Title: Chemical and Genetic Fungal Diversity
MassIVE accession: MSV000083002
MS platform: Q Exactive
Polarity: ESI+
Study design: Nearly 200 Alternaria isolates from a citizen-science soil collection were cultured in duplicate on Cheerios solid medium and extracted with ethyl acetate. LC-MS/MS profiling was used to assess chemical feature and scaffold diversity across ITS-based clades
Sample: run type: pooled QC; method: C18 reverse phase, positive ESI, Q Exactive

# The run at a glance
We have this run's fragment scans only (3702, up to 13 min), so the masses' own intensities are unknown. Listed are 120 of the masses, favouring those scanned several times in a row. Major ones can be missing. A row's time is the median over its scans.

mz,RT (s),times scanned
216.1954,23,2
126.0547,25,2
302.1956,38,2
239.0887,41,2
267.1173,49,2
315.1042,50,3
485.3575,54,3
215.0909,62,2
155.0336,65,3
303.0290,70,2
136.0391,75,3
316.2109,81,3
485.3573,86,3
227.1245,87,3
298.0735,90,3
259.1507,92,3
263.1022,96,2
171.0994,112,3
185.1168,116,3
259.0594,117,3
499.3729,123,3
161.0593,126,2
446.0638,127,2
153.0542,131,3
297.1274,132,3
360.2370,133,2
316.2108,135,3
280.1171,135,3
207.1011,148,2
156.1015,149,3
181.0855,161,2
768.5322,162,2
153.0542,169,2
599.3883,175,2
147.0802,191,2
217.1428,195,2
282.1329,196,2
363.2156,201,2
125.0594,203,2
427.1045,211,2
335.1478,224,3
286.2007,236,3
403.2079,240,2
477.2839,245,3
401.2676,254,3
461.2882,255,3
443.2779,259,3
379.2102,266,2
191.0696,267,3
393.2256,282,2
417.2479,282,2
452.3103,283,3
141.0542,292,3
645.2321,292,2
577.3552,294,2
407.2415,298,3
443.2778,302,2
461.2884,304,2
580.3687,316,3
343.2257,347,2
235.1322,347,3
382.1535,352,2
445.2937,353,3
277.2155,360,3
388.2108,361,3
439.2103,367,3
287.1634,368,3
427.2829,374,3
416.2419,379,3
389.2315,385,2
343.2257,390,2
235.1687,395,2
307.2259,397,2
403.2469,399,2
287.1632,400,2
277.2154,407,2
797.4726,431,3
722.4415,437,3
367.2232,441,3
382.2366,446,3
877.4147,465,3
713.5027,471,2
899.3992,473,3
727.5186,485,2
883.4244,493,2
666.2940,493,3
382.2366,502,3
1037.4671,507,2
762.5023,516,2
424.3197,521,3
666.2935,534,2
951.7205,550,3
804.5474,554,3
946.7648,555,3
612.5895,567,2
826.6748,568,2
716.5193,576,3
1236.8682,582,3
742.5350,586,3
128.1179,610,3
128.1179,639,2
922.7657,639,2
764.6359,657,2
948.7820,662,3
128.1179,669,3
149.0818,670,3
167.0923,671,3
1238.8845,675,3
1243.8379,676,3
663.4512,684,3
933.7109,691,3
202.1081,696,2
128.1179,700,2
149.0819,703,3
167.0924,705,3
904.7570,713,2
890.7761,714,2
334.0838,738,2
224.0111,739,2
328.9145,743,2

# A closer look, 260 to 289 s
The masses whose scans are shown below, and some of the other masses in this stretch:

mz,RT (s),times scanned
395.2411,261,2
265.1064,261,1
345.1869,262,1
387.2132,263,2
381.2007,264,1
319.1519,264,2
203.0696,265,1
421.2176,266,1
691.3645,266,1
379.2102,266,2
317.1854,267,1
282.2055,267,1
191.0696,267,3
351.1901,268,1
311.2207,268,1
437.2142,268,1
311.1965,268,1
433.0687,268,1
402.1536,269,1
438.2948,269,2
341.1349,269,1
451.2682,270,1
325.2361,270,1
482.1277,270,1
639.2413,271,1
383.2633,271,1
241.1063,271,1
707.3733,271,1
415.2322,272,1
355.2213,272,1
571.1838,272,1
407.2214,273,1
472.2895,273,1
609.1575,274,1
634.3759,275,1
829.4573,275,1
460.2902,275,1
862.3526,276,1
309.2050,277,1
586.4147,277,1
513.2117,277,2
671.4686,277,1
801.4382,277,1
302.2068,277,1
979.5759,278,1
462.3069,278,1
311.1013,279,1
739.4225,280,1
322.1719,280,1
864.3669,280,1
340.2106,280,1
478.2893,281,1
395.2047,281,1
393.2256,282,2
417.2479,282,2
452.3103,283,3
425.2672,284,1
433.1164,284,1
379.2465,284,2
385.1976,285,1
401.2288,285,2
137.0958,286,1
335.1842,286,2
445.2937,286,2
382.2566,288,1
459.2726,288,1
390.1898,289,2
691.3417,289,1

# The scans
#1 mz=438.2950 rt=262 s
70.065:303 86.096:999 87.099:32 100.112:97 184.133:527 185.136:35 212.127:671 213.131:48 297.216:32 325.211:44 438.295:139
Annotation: Ion C23H40N3O5+, likely [M+H]+ of C23H39N3O5; structure open. Class: Peptidomimetics.
Fragment ions: m/z 70.065 C4H8N+ | m/z 86.096 C5H12N+ | m/z 100.112 C6H14N+ | m/z 184.133 C10H18NO2+ | m/z 212.127 C11H18NO3+ | m/z 325.211 C17H29N2O4+ | m/z 438.295 C23H40N3O5+ (precursor)

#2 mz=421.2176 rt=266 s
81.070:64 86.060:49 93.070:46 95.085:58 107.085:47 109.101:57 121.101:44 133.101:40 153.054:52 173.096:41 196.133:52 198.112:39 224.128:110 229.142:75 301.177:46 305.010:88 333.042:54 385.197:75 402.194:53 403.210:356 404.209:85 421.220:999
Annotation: Best ion formula, uncertain: C21H34NaO7+. A better scan would help confirm this.

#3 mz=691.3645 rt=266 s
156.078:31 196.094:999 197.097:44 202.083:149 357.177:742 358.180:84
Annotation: Best ion formula, uncertain: C36H52N4NaO8+. Class: Carboxylic acids and derivatives.
Fragment ions: m/z 196.094 C8H15NNaO3+ | m/z 202.083 C10H13NNaO2+

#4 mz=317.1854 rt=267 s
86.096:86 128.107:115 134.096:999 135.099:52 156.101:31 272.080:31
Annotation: Best ion formula, uncertain: C18H25N2O3+. Class: Carboxylic acids and derivatives.
Candidates for C18H26N2O4 [M+H-H2O]+, with the chance of each: Simplicilliumtide H, CCC(C)C(NC(C)=O)C(=O)N(C)C(Cc1ccccc1)C(=O)O (34%) | CC(=O)NC(CC(C)C)C(=O)N(C)C(Cc1ccccc1)C(=O)O (in silico) (6%) | not listed (60%)
Fragment ions: m/z 86.096 C5H12N+ | m/z 128.107 C7H14NO+ | m/z 134.096 C9H12N+

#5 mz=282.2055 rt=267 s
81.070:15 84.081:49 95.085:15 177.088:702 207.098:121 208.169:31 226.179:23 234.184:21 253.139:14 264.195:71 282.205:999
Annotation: Best ion formula, uncertain: C16H28NO3+. Another ion of the same compound would help confirm this.

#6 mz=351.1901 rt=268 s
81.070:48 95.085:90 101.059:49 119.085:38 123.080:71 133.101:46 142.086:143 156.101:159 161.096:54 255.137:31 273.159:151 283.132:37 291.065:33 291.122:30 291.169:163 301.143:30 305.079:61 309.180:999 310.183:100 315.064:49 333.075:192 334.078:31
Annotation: Ion C18H27N2O5+, likely [M+H]+ of C18H26N2O5; structure open. A better scan would help confirm this.
Candidates for C18H26N2O5 [M+H]+, with the chance of each: COCC(=O)Nc1ccc(C(O)C2COCC(=O)N2CC(C)C)cc1 (13%) | COCC(=O)Nc1ccc(C2OCC(=O)N(CC(C)C)C2CO)cc1 (6%) | COc1cccc(CNC(=O)CC2CCC(NC(C)=O)C(CO)O2)c1 (3%) | not listed (78%)
Fragment ions: m/z 81.070 C6H9+ | m/z 95.085 C7H11+ | m/z 101.059 C5H9O2+ | m/z 123.080 C8H11O+ | m/z 133.101 C10H13+ | m/z 142.086 C7H12NO2+ | m/z 156.101 C8H14NO2+ | m/z 161.096 C11H13O+ | m/z 273.159 C16H21N2O2+ | m/z 291.169 C16H23N2O3+ | m/z 309.180 C16H25N2O4+

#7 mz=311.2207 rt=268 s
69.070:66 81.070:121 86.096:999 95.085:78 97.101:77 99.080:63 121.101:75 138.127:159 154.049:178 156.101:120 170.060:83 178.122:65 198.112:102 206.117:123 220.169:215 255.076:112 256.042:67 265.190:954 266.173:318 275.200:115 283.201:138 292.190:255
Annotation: Precursor loses 2 H2O to 275.200. Small ions: 138.127 C9H16N+, 121.101 C9H13+, 99.080 C6H11O+, 97.101 C7H13+, 95.085 C7H11+, 86.096 C5H12N+, 81.070 C6H9+, 69.070 C5H9+. Commonly read as 86.096 (leucine or isoleucine immonium), though other structures fit. No formula scored well. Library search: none.

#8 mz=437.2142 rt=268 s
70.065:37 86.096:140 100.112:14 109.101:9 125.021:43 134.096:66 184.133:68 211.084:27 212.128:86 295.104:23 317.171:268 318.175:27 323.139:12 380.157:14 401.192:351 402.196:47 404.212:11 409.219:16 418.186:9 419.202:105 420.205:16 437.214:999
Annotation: Likely Tentoxin, CC(C)CC1NC(=O)C(C)N(C)C(=O)CNC(=O)C(=Cc2ccccc2)N(C)C1=O or a close isomer (C22H30N4O4, [M+Na]+). A better scan would help confirm this.
Fragment ions: m/z 70.065 C4H8N+ | m/z 86.096 C5H12N+ | m/z 100.112 C6H14N+ | m/z 125.021 C4H6NaO3+ | m/z 134.096 C9H12N+ | m/z 184.133 C10H18NO2+ | m/z 211.084 C11H12N2NaO+ | m/z 212.128 C11H18NO3+ | m/z 295.104 C15H16N2NaO3+ | m/z 317.171 C17H26NaO4+ | m/z 380.157 C19H23N3NaO4+ | m/z 409.219 C21H30N4NaO3+ | m/z 437.214 C22H30N4NaO4+ (precursor)

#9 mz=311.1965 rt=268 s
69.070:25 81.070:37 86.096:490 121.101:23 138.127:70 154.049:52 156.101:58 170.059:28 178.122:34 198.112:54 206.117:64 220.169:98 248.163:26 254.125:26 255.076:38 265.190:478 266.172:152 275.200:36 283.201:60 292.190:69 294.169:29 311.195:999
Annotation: Ion C16H27N2O4+, likely [M+H]+ of C16H26N2O4; structure open.
Fragment ions: m/z 69.070 C5H9+ | m/z 81.070 C6H9+ | m/z 86.096 C5H12N+ | m/z 121.101 C9H13+ | m/z 138.127 C9H16N+ | m/z 154.049 C7H8NO3+ | m/z 156.101 C8H14NO2+ | m/z 170.059 C11H8NO+ | m/z 178.122 C11H16NO+ | m/z 198.112 C10H16NO3+ | m/z 206.117 C12H16NO2+ | m/z 220.169 C14H22NO+ | m/z 248.163 C15H22NO2+ | m/z 265.190 C15H25N2O2+ | m/z 283.201 C15H27N2O3+ | m/z 294.169 C16H24NO4+ | m/z 311.195 C16H27N2O4+ (precursor)

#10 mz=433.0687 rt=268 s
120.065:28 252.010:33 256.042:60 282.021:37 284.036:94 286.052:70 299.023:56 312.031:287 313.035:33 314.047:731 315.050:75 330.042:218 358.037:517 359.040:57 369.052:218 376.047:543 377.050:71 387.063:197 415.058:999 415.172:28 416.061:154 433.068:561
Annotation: Likely iron adduct ion: FeC18H21N2O7+.

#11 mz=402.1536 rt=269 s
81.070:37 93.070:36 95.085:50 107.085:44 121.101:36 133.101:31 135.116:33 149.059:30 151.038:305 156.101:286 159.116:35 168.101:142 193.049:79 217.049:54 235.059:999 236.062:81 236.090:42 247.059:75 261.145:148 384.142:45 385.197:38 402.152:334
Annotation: Ion C21H24NO7+, likely [M+H]+ of C21H23NO7; structure open.
Fragment ions: m/z 95.085 C7H11+ | m/z 107.085 C8H11+ | m/z 151.038 C8H7O3+ | m/z 156.101 C8H14NO2+ | m/z 168.101 C9H14NO2+ | m/z 193.049 C10H9O4+ | m/z 217.049 C12H9O4+ | m/z 235.059 C12H11O5+ | m/z 247.059 C13H11O5+ | m/z 402.152 C21H24NO7+ (precursor)

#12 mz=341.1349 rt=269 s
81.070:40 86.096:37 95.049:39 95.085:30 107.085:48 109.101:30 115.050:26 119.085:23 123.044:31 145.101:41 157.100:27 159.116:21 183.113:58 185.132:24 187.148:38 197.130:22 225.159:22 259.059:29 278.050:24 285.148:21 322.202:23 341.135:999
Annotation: Small ions: 159.116 C12H15+, 145.101 C11H13+, 123.044 C7H7O2+, 119.085 C9H11+, 115.050 C4H7N2O2+, 109.101 C8H13+, 107.085 C8H11+, 95.085 C7H11+, 95.049 C6H7O+, 86.096 C5H12N+, 81.070 C6H9+. Commonly read as 86.096 (leucine or isoleucine immonium), though other structures fit. No formula scored well. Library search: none.

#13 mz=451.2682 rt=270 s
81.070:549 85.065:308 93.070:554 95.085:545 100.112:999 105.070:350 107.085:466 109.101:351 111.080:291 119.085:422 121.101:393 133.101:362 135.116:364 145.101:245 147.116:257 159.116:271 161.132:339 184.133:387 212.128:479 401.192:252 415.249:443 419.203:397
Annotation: Small ions: 161.132 C12H17+, 159.116 C12H15+, 147.116 C11H15+, 145.101 C11H13+, 135.116 C10H15+, 133.101 C10H13+, 121.101 C9H13+, 119.085 C9H11+, 111.080 C7H11O+, 109.101 C8H13+, 107.085 C8H11+, 105.070 C8H9+, 100.112 C6H14N+, 95.085 C7H11+, 93.070 C7H9+, 85.065 C5H9O+, 81.070 C6H9+. Candidate ion formulas, none certain: C26H35N4O3+ 0.20. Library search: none.

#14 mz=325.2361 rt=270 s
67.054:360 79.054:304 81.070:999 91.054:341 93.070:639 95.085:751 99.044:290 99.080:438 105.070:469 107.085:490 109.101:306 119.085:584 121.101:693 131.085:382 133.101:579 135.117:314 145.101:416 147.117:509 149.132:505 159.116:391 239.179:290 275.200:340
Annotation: Ion C19H33O4+, likely [M+H]+ of C19H32O4; structure open.
Fragment ions: m/z 67.054 C5H7+ | m/z 79.054 C6H7+ | m/z 81.070 C6H9+ | m/z 91.054 C7H7+ | m/z 93.070 C7H9+ | m/z 95.085 C7H11+ | m/z 99.044 C5H7O2+ | m/z 99.080 C6H11O+ | m/z 105.070 C8H9+ | m/z 107.085 C8H11+ | m/z 109.101 C8H13+ | m/z 119.085 C9H11+ | m/z 121.101 C9H13+ | m/z 131.085 C10H11+ | m/z 133.101 C10H13+ | m/z 135.117 C10H15+ | m/z 145.101 C11H13+ | m/z 147.117 C11H15+ | m/z 149.132 C11H17+ | m/z 159.116 C12H15+ | m/z 239.179 C18H23+ | m/z 275.200 C18H27O2+

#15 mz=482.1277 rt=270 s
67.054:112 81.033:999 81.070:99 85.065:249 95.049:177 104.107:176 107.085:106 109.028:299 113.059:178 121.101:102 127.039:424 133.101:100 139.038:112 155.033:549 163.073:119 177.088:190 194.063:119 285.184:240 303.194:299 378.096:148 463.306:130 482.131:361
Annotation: Best ion formula, uncertain: C21H24NO12+.
Candidates for C21H20O12 [M+NH4]+, with the chance of each: O=C(OC1CC(O)(C(=O)O)CC(OC(=O)c2ccc(O)c(O)c2)C1O)c1ccc(O)c(O)c1 (9%) | O=C(OC1CC(O)(C(=O)O)CC(O)C1OC(=O)c1ccc(O)c(O)c1)c1ccc(O)c(O)c1 (6%) | not listed (85%)
Fragment ions: m/z 67.054 C5H7+ | m/z 81.033 C5H5O+ | m/z 81.070 C6H9+ | m/z 85.065 C5H9O+ | m/z 95.049 C6H7O+ | m/z 107.085 C8H11+ | m/z 109.028 C6H5O2+ | m/z 113.059 C6H9O2+ | m/z 121.101 C9H13+ | m/z 127.039 C6H7O3+ | m/z 133.101 C10H13+ | m/z 139.038 C7H7O3+ | m/z 155.033 C7H7O4+ | m/z 482.131 C21H24NO12+ (precursor)

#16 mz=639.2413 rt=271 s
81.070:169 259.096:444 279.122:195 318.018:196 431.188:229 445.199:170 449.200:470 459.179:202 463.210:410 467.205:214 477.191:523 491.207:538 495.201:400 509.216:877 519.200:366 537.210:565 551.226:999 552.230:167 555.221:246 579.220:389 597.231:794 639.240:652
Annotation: [M+H]+ of C34H38O12; a weak lead is CC(=O)OC1(C)C(=O)C2=COC3(C=C2C(=C2C(=O)C(C)(OC(C)=O)C(=O)C4=COC5(CCCC(C)O5)CC42)C1=O)CCCC(C)O3 or something close to it.
Candidates for C34H38O12 [M+H]+, with the chance of each: CC(=O)OC1(C)C(=O)C2=COC3(C=C2C(=C2C(=O)C(C)(OC(C)=O)C(=O)C4=COC5(CCCC(C)O5)CC42)C1=O)CCCC(C)O3 (36%) | Cochliodone H, CC(=O)OC1(C)C(=O)C2=COC(CCCC(C)O)=CC2=C(C2=C3CC4(CCCC(C)O4)OC=C3C(=O)C(C)(OC(C)=O)C2=O)C1=O (5%) | Cochliodone E, CC(=O)OC1(C)C(=O)C2=COC(CCCC(C)O)=CC2=C(C2=C3C=C(CCCC(C)O)OC=C3C(=O)C(C)(OC(C)=O)C2=O)C1=O (3%) | not listed (56%)
Fragment ions: m/z 81.070 C6H9+ | m/z 259.096 C15H15O4+ | m/z 279.122 C15H19O5+ | m/z 445.199 C28H29O5+ | m/z 459.179 C28H27O6+ | m/z 463.210 C28H31O6+ | m/z 467.205 C27H31O7+ | m/z 477.191 C28H29O7+ | m/z 491.207 C29H31O7+ | m/z 495.201 C28H31O8+ | m/z 509.216 C29H33O8+ | m/z 519.200 C30H31O8+ | m/z 537.210 C30H33O9+ | m/z 551.226 C31H35O9+ | m/z 555.221 C30H35O10+ | m/z 579.220 C32H35O10+ | m/z 597.231 C32H37O11+ | m/z 639.240 C34H39O12+ (precursor)

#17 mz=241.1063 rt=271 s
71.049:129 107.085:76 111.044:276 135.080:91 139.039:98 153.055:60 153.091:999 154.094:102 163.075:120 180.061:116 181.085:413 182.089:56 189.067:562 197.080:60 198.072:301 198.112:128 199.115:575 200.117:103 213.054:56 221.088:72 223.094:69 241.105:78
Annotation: Ion C12H17O5+, likely [M+H]+ of C12H16O5; structure open.
Fragment ions: m/z 71.049 C4H7O+ | m/z 107.085 C8H11+ | m/z 111.044 C6H7O2+ | m/z 135.080 C9H11O+ | m/z 139.039 C7H7O3+ | m/z 153.055 C8H9O3+ | m/z 153.091 C9H13O2+ | m/z 163.075 C10H11O2+ | m/z 181.085 C10H13O3+ | m/z 197.080 C10H13O4+ | m/z 241.105 C12H17O5+ (precursor)

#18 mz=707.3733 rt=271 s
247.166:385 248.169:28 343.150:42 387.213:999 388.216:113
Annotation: Candidate ion formulas, none certain: C39H56NaO10+ 0.17. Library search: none.

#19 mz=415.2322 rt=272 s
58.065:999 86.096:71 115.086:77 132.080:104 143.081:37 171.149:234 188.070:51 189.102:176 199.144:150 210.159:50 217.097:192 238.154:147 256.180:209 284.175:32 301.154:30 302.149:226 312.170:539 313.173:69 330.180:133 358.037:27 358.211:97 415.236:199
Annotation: Appears at about the same time as scan 8, and the two masses fit one molecule, C22H30N4O4, as [M+Na]+ there and [M+H]+ here. C22H30N4O4, seen as [M+H]+. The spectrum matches Tentoxin, C(C)(C)CC1NC(=O)C(C)N(C)C(=O)CNC(=O)C(=Cc2ccccc2)N(C)C1=O (MSI level 2). Isomers are not excluded. (Organic acids and derivatives > Carboxylic acids and derivatives).
Fragment ions: m/z 58.065 C3H8N+ | m/z 86.096 C5H12N+ | m/z 115.086 C5H11N2O+ | m/z 132.080 C9H10N+ | m/z 143.081 C6H11N2O2+ | m/z 171.149 C9H19N2O+ | m/z 188.070 C11H10NO2+ | m/z 189.102 C11H13N2O+ | m/z 199.144 C10H19N2O2+ | m/z 210.159 C11H20N3O+ | m/z 217.097 C12H13N2O2+ | m/z 238.154 C12H20N3O2+ | m/z 256.180 C16H22N3+ | m/z 284.175 C17H22N3O+ | m/z 301.154 C17H21N2O3+ | m/z 302.149 C16H20N3O3+ | m/z 312.170 C18H22N3O2+ | m/z 330.180 C18H24N3O3+ | m/z 358.211 C20H28N3O3+ | m/z 415.236 C22H31N4O4+ (precursor)

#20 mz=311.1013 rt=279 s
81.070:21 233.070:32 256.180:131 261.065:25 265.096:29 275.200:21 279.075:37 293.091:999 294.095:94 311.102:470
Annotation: Ion C17H15N2O4+, likely [M+H]+ of C17H14N2O4; structure open.
Candidates for C17H14N2O4 [M+H]+, with the chance of each: COc1cc(C=Cc2nc3c(C(=O)O)cccc3[nH]2)ccc1O (41%) | not listed (59%)
Fragment ions: m/z 293.091 C17H13N2O3+ | m/z 311.102 C17H15N2O4+ (precursor)

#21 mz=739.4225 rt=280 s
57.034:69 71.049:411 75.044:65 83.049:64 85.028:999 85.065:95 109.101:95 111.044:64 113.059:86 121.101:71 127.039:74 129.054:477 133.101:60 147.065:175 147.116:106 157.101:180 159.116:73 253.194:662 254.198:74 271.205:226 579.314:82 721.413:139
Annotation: [M+H]+ of C39H62O13; a weak lead is CC1OC(OC2C(OC3CCC4(C)C(=CCC5C4CCC4(C)C5CC5OC6(CCC(CO)CO6)C(C)C54)C3)OC(CO)C(O)C2O)C(O)C(O)C1O or something close to it. Class: Steroids and steroid derivatives.
Fragment ions: m/z 57.034 C3H5O+ | m/z 71.049 C4H7O+ | m/z 75.044 C3H7O2+ | m/z 83.049 C5H7O+ | m/z 85.028 C4H5O2+ | m/z 85.065 C5H9O+ | m/z 109.101 C8H13+ | m/z 111.044 C6H7O2+ | m/z 113.059 C6H9O2+ | m/z 121.101 C9H13+ | m/z 127.039 C6H7O3+ | m/z 129.054 C6H9O3+ | m/z 133.101 C10H13+ | m/z 147.065 C6H11O4+ | m/z 147.116 C11H15+ | m/z 157.101 C12H13+ | m/z 159.116 C12H15+ | m/z 253.194 C19H25+ | m/z 271.205 C19H27O+ | m/z 579.314 C31H47O10+ | m/z 721.413 C39H61O12+

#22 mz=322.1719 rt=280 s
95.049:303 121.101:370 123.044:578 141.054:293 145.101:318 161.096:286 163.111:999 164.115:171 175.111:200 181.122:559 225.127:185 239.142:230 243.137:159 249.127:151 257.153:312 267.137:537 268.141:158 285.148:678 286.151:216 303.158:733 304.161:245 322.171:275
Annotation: Ion C18H25O5+, likely [M+H]+ of C18H24O5; structure open. What was isolated is the M+1 isotope of that ion.

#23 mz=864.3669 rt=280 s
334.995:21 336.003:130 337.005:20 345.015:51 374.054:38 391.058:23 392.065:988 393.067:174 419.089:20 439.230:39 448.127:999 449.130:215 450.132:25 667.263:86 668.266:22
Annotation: Best ion formula, uncertain: C48H54N3O12+. Another ion of the same compound would help confirm this.
Fragment ions: m/z 448.127 C27H18N3O4+ | m/z 667.263 C38H39N2O9+

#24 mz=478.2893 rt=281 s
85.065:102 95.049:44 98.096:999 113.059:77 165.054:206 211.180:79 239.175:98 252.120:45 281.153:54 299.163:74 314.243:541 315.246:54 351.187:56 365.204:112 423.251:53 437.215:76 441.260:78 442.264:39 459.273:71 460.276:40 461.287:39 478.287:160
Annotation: Ion C25H40N3O6+, likely [M+H]+ of C25H39N3O6; structure open.
Fragment ions: m/z 85.065 C5H9O+ | m/z 95.049 C6H7O+ | m/z 98.096 C6H12N+ | m/z 113.059 C6H9O2+ | m/z 165.054 C9H9O3+ | m/z 211.180 C12H23N2O+ | m/z 239.175 C13H23N2O2+ | m/z 299.163 C19H23O3+ | m/z 314.243 C16H32N3O3+ | m/z 478.287 C25H40N3O6+ (precursor)

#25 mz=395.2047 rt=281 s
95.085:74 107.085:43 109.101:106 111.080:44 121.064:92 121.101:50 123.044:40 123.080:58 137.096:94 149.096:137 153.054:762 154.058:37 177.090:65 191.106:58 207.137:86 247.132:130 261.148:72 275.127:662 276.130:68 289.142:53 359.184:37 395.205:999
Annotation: Ion C21H31O7+, likely [M+H]+ of C21H30O7; structure open.
Candidates for C21H30O7 [M+H]+, with the chance of each: Emerone C, Cc1oc(=O)c2c(c1C)OC1(C)C(C2)C(C)C(C)(O)OC1C(O)C(=O)C(C)C (38%) | not listed (62%)
Fragment ions: m/z 95.085 C7H11+ | m/z 107.085 C8H11+ | m/z 109.101 C8H13+ | m/z 111.080 C7H11O+ | m/z 121.064 C8H9O+ | m/z 121.101 C9H13+ | m/z 123.044 C7H7O2+ | m/z 123.080 C8H11O+ | m/z 137.096 C9H13O+ | m/z 149.096 C10H13O+ | m/z 153.054 C8H9O3+ | m/z 177.090 C11H13O2+ | m/z 191.106 C12H15O2+ | m/z 207.137 C13H19O2+ | m/z 247.132 C15H19O3+ | m/z 261.148 C16H21O3+ | m/z 275.127 C16H19O4+ | m/z 289.142 C17H21O4+ | m/z 359.184 C21H27O5+ | m/z 395.205 C21H31O7+ (precursor)

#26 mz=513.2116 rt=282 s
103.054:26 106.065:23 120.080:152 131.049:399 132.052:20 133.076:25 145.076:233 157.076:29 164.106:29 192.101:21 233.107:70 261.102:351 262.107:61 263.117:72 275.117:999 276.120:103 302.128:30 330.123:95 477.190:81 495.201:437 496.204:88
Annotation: Ion C29H29N4O5+, likely [M+H]+ of C29H28N4O5; structure open. Class: Carboxylic acids and derivatives.
Fragment ions: m/z 120.080 C8H10N+ | m/z 131.049 C9H7O+ | m/z 145.076 C9H9N2+ | m/z 233.107 C16H13N2+ | m/z 261.102 C17H13N2O+ | m/z 263.117 C17H15N2O+ | m/z 275.117 C18H15N2O+ | m/z 330.123 C20H16N3O2+ | m/z 477.190 C29H25N4O3+ | m/z 495.201 C29H27N4O4+

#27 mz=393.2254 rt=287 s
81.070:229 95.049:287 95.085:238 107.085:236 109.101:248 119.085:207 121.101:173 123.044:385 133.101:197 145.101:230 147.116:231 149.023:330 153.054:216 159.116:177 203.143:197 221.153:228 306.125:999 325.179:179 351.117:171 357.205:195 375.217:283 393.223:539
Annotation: Precursor loses 2 H2O to 357.205. Small ions: 159.116 C12H15+, 153.054 C8H9O3+, 147.116 C11H15+, 145.101 C11H13+, 133.101 C10H13+, 123.044 C7H7O2+, 121.101 C9H13+, 119.085 C9H11+, 109.101 C8H13+, 107.085 C8H11+, 95.085 C7H11+, 95.049 C6H7O+, 81.070 C6H9+. No formula scored well. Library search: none.

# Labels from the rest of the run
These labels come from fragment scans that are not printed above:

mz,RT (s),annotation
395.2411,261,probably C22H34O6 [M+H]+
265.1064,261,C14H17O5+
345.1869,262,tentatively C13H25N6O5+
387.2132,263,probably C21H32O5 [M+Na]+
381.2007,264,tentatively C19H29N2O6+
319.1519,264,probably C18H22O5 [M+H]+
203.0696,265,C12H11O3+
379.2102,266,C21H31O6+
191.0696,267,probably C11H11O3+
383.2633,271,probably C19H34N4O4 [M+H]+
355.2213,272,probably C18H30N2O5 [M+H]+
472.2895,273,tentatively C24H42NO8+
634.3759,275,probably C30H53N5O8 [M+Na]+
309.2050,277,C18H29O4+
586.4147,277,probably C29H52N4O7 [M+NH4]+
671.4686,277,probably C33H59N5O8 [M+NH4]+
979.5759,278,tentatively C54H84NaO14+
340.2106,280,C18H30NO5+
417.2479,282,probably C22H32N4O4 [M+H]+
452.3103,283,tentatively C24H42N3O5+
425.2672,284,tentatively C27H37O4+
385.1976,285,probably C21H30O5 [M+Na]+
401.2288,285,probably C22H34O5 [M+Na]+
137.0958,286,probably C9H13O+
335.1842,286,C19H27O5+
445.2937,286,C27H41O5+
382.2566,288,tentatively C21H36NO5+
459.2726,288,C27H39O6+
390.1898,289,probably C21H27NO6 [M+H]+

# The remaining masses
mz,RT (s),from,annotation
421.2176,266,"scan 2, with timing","tentatively C21H34NaO7+, though it may just be [M+K]+ of the molecule that gives 383.2633 (C19H34N4O4)"
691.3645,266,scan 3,tentatively C36H52N4NaO8+
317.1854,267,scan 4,tentatively C18H25N2O3+
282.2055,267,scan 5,tentatively C16H28NO3+
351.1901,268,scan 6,probably C18H26N2O5 [M+H]+
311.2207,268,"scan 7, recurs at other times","unlabelled (perhaps background, or a peak's tail)"
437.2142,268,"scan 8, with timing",probably [M+Na]+ of the molecule that gives 415.2322 (putatively Tentoxin or an isomer)
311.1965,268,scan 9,probably C16H26N2O4 [M+H]+
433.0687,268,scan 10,probably an iron adduct ion
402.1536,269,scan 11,probably C21H23NO7 [M+H]+
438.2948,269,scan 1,probably C23H39N3O5 [M+H]+
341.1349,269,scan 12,unlabelled
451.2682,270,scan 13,unlabelled
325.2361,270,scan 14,probably C19H32O4 [M+H]+
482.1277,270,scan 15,tentatively C21H24NO12+
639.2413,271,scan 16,"tentatively CC(=O)OC1(C)C(=O)C2=COC3(C=C2C(=C2C(=O)C(C)(OC(C)=O)C(=O)C4=COC5(CCCC(C)O5)CC42)C1=O)CCCC(C)O3 or an isomer, C34H38O12 [M+H]+"
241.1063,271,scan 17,probably C12H16O5 [M+H]+
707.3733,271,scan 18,unlabelled
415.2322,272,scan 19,"putatively Tentoxin or an isomer, C22H30N4O4 [M+H]+"
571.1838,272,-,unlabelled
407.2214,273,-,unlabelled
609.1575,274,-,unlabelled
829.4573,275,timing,probably [2M+H]+ of the molecule that gives 415.2322 (putatively Tentoxin or an isomer)
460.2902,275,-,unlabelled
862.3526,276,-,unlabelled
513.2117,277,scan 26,probably C29H28N4O5 [M+H]+
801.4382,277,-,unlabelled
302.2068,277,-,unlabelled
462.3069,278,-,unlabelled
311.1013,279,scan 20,probably C17H14N2O4 [M+H]+
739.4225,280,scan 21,"tentatively CC1OC(OC2C(OC3CCC4(C)C(=CCC5C4CCC4(C)C5CC5OC6(CCC(CO)CO6)C(C)C54)C3)OC(CO)C(O)C2O)C(O)C(O)C1O or an isomer, C39H62O13 [M+H]+"
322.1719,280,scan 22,perhaps an isotope peak of C18H25O5+
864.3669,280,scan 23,tentatively C48H54N3O12+
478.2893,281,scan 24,probably C25H39N3O6 [M+H]+
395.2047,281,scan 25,probably C21H30O7 [M+H]+
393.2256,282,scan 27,unlabelled
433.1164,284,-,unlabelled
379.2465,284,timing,probably [M+H]+ of the molecule that gives 401.2288 (C22H34O5)
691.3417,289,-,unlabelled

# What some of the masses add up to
- At 272 s, 3 masses probably come from one molecule, putatively Tentoxin or an isomer (C22H30N4O4): 415.2322 [M+H]+, 437.2142 [M+Na]+ and 829.4573 [2M+H]+.
- At 285 s, 2 masses probably come from one molecule, C22H34O5: 401.2288 [M+Na]+ and 379.2465 [M+H]+.